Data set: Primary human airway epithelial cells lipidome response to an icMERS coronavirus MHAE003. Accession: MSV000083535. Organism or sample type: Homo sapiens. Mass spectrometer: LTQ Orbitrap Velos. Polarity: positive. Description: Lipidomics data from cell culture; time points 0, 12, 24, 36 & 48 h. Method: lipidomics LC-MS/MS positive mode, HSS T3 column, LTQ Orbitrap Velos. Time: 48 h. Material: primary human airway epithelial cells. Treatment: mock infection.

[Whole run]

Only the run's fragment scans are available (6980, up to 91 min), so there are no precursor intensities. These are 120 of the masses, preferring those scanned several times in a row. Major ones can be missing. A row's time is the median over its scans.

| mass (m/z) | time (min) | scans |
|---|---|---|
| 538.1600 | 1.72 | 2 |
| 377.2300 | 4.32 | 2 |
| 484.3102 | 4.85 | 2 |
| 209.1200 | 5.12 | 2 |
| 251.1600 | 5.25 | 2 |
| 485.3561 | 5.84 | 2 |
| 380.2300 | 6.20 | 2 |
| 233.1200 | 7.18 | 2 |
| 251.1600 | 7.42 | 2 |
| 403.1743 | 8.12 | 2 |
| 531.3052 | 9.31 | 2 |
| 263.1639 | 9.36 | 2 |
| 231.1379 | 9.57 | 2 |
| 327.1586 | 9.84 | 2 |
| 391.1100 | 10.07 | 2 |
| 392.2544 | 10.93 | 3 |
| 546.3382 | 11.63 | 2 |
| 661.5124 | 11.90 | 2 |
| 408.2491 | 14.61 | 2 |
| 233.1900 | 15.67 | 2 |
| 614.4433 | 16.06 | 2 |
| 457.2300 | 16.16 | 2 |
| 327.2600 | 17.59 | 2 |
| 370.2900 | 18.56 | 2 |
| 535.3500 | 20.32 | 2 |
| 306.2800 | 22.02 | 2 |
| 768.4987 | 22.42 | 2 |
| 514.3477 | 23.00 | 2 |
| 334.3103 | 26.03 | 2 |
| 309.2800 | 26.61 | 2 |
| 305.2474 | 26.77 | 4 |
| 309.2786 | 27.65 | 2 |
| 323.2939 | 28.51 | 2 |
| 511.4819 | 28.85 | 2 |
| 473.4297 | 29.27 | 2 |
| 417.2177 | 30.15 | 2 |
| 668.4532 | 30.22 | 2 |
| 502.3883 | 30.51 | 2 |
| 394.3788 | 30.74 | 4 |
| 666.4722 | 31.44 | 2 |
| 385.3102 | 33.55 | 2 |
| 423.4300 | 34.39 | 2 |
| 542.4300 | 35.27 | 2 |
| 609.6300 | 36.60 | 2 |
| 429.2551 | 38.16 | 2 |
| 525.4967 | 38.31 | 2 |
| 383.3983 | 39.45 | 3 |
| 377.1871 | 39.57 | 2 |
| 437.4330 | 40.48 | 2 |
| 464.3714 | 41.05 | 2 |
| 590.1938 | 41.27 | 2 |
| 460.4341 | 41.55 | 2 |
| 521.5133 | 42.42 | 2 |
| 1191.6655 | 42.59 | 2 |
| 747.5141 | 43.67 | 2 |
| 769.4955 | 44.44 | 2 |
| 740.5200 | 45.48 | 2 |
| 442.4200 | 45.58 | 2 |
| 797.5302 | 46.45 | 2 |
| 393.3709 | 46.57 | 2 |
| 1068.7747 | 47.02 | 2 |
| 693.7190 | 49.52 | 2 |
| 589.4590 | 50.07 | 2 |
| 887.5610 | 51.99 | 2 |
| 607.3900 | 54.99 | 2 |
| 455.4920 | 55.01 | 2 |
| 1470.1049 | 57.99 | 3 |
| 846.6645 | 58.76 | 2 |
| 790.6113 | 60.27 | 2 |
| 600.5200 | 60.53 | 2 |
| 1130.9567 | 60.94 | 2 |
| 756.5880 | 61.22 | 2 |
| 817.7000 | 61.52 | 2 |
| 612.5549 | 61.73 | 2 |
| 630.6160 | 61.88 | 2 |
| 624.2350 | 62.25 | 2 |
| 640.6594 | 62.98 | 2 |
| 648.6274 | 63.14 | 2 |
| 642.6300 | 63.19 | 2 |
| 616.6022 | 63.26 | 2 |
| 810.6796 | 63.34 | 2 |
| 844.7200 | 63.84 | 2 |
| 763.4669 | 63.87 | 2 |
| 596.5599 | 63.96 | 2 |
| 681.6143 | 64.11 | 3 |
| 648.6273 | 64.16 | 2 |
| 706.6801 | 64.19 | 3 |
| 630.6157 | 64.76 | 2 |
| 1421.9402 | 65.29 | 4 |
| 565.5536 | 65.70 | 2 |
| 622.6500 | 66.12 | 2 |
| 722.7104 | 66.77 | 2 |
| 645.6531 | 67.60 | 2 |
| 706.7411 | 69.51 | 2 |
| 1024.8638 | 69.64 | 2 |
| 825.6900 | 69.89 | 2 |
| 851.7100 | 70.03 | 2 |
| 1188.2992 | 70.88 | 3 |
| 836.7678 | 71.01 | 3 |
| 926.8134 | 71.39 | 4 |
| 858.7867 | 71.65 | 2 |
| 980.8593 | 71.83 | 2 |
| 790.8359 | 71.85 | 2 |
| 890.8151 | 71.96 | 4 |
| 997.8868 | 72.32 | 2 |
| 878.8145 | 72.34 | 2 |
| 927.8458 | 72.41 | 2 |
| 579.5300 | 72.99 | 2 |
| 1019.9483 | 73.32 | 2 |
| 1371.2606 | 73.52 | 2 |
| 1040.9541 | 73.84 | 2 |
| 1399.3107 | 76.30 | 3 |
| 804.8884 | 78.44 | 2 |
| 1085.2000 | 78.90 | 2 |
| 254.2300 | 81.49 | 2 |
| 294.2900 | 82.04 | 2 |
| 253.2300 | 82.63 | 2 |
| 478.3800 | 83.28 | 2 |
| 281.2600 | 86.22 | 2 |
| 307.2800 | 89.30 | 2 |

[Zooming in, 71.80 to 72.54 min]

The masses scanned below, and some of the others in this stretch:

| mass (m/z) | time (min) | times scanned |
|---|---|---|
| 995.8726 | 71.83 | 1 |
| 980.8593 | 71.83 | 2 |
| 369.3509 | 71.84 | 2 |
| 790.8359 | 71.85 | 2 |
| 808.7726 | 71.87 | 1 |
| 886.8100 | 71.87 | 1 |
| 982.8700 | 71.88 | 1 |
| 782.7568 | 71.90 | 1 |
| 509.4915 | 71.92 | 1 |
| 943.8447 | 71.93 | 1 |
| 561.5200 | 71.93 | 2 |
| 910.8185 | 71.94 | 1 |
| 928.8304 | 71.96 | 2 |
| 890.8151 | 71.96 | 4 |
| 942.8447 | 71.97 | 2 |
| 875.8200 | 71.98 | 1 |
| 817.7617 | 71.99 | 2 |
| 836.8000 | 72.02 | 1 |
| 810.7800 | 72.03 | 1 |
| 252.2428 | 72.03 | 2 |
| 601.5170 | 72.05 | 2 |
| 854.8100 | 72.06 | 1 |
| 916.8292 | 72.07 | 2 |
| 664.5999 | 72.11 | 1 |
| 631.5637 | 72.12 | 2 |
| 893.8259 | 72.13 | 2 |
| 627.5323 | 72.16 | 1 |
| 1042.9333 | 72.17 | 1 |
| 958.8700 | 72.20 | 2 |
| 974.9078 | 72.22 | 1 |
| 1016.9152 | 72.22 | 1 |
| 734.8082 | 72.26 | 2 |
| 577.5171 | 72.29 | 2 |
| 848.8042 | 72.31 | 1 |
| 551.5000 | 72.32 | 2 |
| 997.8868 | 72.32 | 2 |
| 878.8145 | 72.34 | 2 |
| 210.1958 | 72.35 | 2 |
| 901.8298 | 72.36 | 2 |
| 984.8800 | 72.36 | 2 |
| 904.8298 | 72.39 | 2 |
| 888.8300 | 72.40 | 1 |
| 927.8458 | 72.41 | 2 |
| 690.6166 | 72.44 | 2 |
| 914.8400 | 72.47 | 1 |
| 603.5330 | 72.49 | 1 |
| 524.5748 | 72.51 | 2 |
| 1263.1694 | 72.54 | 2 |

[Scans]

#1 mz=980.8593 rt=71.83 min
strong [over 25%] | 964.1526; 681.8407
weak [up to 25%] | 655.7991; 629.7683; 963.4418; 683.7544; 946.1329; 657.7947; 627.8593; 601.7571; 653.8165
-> Best ion formula, uncertain: C63H114NO6+. Some main peaks are unassigned, so the spectrum may be mixed.

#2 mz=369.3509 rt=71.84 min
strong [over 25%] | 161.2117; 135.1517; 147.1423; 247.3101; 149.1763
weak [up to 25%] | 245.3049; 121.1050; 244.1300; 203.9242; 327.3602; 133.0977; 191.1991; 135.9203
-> Ion formula C27H45+; adduct and structure open. This scan alone may not settle the call. Some main peaks are unassigned, so the spectrum may be mixed.

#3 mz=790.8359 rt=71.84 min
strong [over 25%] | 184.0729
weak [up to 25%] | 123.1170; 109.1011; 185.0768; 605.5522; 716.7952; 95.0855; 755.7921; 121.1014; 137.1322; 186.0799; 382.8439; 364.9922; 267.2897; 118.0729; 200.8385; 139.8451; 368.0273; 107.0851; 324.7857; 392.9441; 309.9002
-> Small ions: 137.1322 C10H17+, 123.1170 C9H15+, 121.1014 C9H13+, 109.1011 C8H13+, 107.0851 C8H11+, 95.0855 C7H11+.

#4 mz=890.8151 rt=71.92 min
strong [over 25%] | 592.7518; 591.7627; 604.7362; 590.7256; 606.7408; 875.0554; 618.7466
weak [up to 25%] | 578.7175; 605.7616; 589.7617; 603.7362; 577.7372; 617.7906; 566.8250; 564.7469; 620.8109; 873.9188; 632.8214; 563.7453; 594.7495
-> Best ion formula, uncertain: C56H108NO6+.

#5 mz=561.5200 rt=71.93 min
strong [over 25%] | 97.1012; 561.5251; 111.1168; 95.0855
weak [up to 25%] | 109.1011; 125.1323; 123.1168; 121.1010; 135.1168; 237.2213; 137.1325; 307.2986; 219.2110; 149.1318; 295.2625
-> Formula candidates: C37H69O3+, score 0.54. Under C37H69O3+: peaks explained: 307.2986 C21H39O+, 295.2625 C19H35O2+, 237.2213 C16H29O+, 219.2110 C16H27+, 149.1318 C11H17+, 137.1325 C10H17+, 135.1168 C10H15+, 125.1323 C9H17+, 123.1168 C9H15+, 121.1010 C9H13+, 111.1168 C8H15+, 109.1011 C8H13+, 97.1012 C7H13+, 95.0855 C7H11+.

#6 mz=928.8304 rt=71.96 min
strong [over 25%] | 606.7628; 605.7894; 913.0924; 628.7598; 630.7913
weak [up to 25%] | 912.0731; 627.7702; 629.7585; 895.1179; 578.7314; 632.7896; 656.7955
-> Best ion formula, uncertain: C59H110NO6+.

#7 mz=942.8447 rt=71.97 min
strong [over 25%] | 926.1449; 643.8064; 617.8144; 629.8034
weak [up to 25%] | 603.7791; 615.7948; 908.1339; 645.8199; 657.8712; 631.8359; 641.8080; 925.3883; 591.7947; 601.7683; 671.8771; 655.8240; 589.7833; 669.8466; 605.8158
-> Best ion formula, uncertain: C60H112NO6+.

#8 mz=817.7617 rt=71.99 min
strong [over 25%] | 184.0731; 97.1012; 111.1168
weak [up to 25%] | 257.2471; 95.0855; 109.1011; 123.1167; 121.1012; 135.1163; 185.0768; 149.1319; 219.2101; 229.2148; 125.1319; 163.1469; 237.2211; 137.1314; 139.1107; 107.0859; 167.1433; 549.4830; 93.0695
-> Small ions: 135.1163 C10H15+, 125.1319 C9H17+, 123.1167 C9H15+, 121.1012 C9H13+, 111.1168 C8H15+, 109.1011 C8H13+, 107.0859 C8H11+, 97.1012 C7H13+, 95.0855 C7H11+.

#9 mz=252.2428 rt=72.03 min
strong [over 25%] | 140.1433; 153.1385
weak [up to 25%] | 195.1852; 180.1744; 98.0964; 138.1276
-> Ion C15H30N3+, likely [M+H]+ of C15H29N3; structure open. Confidence 0.98.
Assigned peaks:
  98.0964 C6H12N+
  138.1276 C9H16N+
  140.1433 C9H18N+
  153.1385 C9H17N2+
  180.1744 C12H22N+
  195.1852 C12H23N2+

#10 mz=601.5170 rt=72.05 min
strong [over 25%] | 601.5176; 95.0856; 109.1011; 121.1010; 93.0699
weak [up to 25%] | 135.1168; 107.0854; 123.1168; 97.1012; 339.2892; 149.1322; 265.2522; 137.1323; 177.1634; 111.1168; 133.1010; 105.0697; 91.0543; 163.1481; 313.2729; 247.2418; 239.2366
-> Ion C39H69O4+, likely [M+H-H2O]+ of C39H70O5; structure open. Confidence 0.82.
Assigned peaks:
  91.0543 C7H7+
  93.0699 C7H9+
  95.0856 C7H11+
  97.1012 C7H13+
  105.0697 C8H9+
  107.0854 C8H11+
  109.1011 C8H13+
  111.1168 C8H15+
  121.1010 C9H13+
  123.1168 C9H15+
  133.1010 C10H13+
  135.1168 C10H15+
  137.1323 C10H17+
  149.1322 C11H17+
  163.1481 C12H19+
  177.1634 C13H21+
  239.2366 C16H31O+
  247.2418 C18H31+
  265.2522 C18H33O+
  313.2729 C19H37O3+
  339.2892 C21H39O3+
  601.5176 C39H69O4+ (precursor)

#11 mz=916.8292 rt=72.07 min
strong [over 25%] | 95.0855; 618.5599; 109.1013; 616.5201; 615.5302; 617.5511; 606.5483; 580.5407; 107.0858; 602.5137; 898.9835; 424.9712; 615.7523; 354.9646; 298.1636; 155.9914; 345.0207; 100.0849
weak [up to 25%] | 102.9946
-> Ion formula C58H110NO6+; adduct and structure open. Confidence 1.00. Likely class: Glycerolipids.
Assigned peaks:
  95.0855 C7H11+
  107.0858 C8H11+
  109.1013 C8H13+
  298.1636 C15H24NO5+
  602.5137 C38H68NO4+
  606.5483 C38H72NO4+
  615.5302 C40H71O4+
  617.5511 C40H73O4+
  618.5599 C40H74O4+•

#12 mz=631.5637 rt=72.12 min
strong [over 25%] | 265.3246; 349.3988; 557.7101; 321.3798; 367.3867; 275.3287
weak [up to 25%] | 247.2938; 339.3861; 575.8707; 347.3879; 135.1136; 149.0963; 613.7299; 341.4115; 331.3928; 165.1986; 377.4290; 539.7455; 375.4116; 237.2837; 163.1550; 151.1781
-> Best ion formula, uncertain: C41H75O4+.

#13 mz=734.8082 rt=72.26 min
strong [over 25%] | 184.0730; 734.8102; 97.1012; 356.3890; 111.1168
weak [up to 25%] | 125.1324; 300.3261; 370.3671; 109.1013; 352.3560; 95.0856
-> Small ions: 125.1324 C9H17+, 111.1168 C8H15+, 109.1013 C8H13+, 97.1012 C7H13+.

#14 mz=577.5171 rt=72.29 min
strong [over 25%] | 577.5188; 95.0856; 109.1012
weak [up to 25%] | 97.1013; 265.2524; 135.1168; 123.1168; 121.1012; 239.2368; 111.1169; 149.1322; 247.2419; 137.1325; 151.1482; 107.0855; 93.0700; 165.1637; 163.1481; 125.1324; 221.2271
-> Ion formula C37H69O4+; adduct and structure open. Confidence 1.00.
Assigned peaks:
  93.0700 C7H9+
  95.0856 C7H11+
  97.1013 C7H13+
  107.0855 C8H11+
  109.1012 C8H13+
  111.1169 C8H15+
  121.1012 C9H13+
  123.1168 C9H15+
  125.1324 C9H17+
  135.1168 C10H15+
  137.1325 C10H17+
  149.1322 C11H17+
  151.1482 C11H19+
  163.1481 C12H19+
  165.1637 C12H21+
  221.2271 C16H29+
  239.2368 C16H31O+
  247.2419 C18H31+
  265.2524 C18H33O+
  577.5188 C37H69O4+ (precursor)

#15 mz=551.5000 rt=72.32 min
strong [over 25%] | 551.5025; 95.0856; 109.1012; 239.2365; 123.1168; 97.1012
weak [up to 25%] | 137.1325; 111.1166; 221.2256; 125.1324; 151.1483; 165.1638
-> Ion formula C35H67O4+; adduct and structure open. Confidence 1.00.
Assigned peaks:
  95.0856 C7H11+
  97.1012 C7H13+
  109.1012 C8H13+
  111.1166 C8H15+
  123.1168 C9H15+
  125.1324 C9H17+
  137.1325 C10H17+
  151.1483 C11H19+
  165.1638 C12H21+
  221.2256 C16H29+
  239.2365 C16H31O+
  551.5025 C35H67O4+ (precursor)

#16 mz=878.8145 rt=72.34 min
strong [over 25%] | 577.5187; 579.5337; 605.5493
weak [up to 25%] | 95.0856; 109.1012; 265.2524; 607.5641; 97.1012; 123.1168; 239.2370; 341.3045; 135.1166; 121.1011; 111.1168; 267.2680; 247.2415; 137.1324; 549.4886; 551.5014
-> Lipid: TG 52:1 (C55H104O6, [M+NH4]+). Sum composition; the individual chains are not resolved.
Assigned peaks:
  95.0856 C7H11+
  97.1012 C7H13+
  109.1012 C8H13+
  111.1168 C8H15+
  121.1011 C9H13+
  123.1168 C9H15+
  135.1166 C10H15+
  137.1324 C10H17+
  239.2370 C16H31O+
  247.2415 C18H31+
  265.2524 C18H33O+
  267.2680 C18H35O+
  341.3045 C21H41O3+
  549.4886 C35H65O4+
  551.5014 C35H67O4+
  577.5187 C37H69O4+
  579.5337 C37H71O4+
  605.5493 C39H73O4+
  607.5641 C39H75O4+

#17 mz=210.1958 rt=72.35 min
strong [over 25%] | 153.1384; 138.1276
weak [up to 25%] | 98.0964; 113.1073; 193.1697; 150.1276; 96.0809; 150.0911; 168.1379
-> Ion C12H24N3+, likely [M+H]+ of C12H23N3; structure open. Confidence 0.85.
Assigned peaks:
  96.0809 C6H10N+
  98.0964 C6H12N+
  113.1073 C6H13N2+
  138.1276 C9H16N+
  150.1276 C10H16N+
  153.1384 C9H17N2+
  193.1697 C12H21N2+

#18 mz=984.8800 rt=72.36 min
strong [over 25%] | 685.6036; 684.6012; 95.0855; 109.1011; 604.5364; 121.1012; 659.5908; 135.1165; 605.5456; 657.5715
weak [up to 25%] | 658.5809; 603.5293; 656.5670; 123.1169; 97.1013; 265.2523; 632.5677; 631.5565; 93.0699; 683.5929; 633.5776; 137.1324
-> Best ion formula, uncertain: C63H116NO6+. What was isolated is the M+2 isotope of that ion. Confidence 0.62.

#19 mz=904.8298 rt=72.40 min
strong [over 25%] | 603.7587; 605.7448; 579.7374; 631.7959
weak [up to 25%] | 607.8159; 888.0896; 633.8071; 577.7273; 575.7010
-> Best ion formula, uncertain: C57H110NO6+. This scan alone may not settle the call.

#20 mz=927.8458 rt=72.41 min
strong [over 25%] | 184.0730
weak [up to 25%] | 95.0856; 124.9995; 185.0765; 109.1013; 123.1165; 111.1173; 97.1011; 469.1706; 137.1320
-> Small ions: 123.1165 C9H15+, 111.1173 C8H15+, 109.1013 C8H13+, 95.0856 C7H11+.

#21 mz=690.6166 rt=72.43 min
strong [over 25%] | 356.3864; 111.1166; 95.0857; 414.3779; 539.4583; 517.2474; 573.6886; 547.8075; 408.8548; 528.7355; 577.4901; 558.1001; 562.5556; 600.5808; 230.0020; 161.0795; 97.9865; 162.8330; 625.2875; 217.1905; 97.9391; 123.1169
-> Best ion formula, uncertain: C47H80NO2+.

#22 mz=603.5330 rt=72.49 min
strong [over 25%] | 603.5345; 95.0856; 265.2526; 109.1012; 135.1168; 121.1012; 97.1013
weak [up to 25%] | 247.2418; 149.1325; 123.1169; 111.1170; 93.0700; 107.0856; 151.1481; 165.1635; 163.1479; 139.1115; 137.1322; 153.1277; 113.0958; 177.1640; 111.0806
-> Ion C39H71O4+, likely [M+H-H2O]+ of C39H72O5; structure open. Confidence 0.96.
Assigned peaks:
  93.0700 C7H9+
  95.0856 C7H11+
  97.1013 C7H13+
  107.0856 C8H11+
  109.1012 C8H13+
  111.0806 C7H11O+
  111.1170 C8H15+
  113.0958 C7H13O+
  121.1012 C9H13+
  123.1169 C9H15+
  135.1168 C10H15+
  137.1322 C10H17+
  139.1115 C9H15O+
  149.1325 C11H17+
  151.1481 C11H19+
  153.1277 C10H17O+
  163.1479 C12H19+
  165.1635 C12H21+
  177.1640 C13H21+
  247.2418 C18H31+
  265.2526 C18H33O+
  603.5345 C39H71O4+ (precursor)

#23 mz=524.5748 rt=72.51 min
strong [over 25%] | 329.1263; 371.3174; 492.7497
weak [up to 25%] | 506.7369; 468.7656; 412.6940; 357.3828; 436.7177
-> Ion formula C35H74NO+; adduct and structure open. This scan alone may not settle the call.

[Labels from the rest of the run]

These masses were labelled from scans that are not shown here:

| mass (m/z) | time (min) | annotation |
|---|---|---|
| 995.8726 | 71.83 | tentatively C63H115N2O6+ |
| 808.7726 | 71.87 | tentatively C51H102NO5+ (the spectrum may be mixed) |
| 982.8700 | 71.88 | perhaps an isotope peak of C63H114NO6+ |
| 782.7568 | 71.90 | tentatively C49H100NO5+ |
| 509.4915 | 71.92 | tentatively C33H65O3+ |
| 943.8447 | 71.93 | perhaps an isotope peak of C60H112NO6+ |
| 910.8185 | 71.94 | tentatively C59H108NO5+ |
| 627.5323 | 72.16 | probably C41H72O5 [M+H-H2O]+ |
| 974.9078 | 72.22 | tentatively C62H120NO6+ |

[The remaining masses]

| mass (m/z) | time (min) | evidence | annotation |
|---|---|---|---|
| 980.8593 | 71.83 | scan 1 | tentatively C63H114NO6+ (the spectrum may be mixed) |
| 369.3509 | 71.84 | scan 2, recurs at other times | probably C27H45+ (the spectrum may be mixed) (perhaps background, or a peak's tail) |
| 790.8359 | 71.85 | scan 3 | unknown |
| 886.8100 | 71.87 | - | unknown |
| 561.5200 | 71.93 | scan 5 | unknown |
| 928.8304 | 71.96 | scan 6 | tentatively C59H110NO6+ |
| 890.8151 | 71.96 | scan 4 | tentatively C56H108NO6+ |
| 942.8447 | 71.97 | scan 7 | tentatively C60H112NO6+ |
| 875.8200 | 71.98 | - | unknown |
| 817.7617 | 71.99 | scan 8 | unknown |
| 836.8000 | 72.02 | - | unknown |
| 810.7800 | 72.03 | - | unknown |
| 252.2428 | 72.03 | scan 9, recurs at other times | probably C15H29N3 [M+H]+ (perhaps background, or a peak's tail) |
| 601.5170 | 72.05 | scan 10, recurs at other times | probably C39H70O5 [M+H-H2O]+ (perhaps background, or a peak's tail) |
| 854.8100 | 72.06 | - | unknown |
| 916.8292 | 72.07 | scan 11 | C58H110NO6+ |
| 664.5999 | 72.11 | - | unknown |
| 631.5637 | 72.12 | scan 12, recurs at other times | tentatively C41H75O4+ (perhaps background, or a peak's tail) |
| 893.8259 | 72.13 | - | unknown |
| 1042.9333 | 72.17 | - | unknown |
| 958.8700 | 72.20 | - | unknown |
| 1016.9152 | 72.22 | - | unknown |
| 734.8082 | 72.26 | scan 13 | unknown |
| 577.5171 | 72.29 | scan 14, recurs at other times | C37H69O4+ (perhaps background, or a peak's tail) |
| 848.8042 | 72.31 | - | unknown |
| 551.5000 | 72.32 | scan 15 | C35H67O4+ |
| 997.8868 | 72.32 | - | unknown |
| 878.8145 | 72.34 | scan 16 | TG 52:1, C55H104O6 [M+NH4]+ |
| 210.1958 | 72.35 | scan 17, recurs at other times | probably C12H23N3 [M+H]+ (perhaps background, or a peak's tail) |
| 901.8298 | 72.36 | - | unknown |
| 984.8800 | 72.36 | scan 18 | perhaps an isotope peak of C63H116NO6+ |
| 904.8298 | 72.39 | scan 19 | tentatively C57H110NO6+ |
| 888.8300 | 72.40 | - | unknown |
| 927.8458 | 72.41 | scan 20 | unknown |
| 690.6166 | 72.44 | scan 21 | tentatively C47H80NO2+ |
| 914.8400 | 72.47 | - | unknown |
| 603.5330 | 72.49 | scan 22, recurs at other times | probably C39H72O5 [M+H-H2O]+ (perhaps background, or a peak's tail) |
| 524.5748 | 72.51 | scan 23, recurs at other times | probably C35H74NO+ (perhaps background, or a peak's tail) |
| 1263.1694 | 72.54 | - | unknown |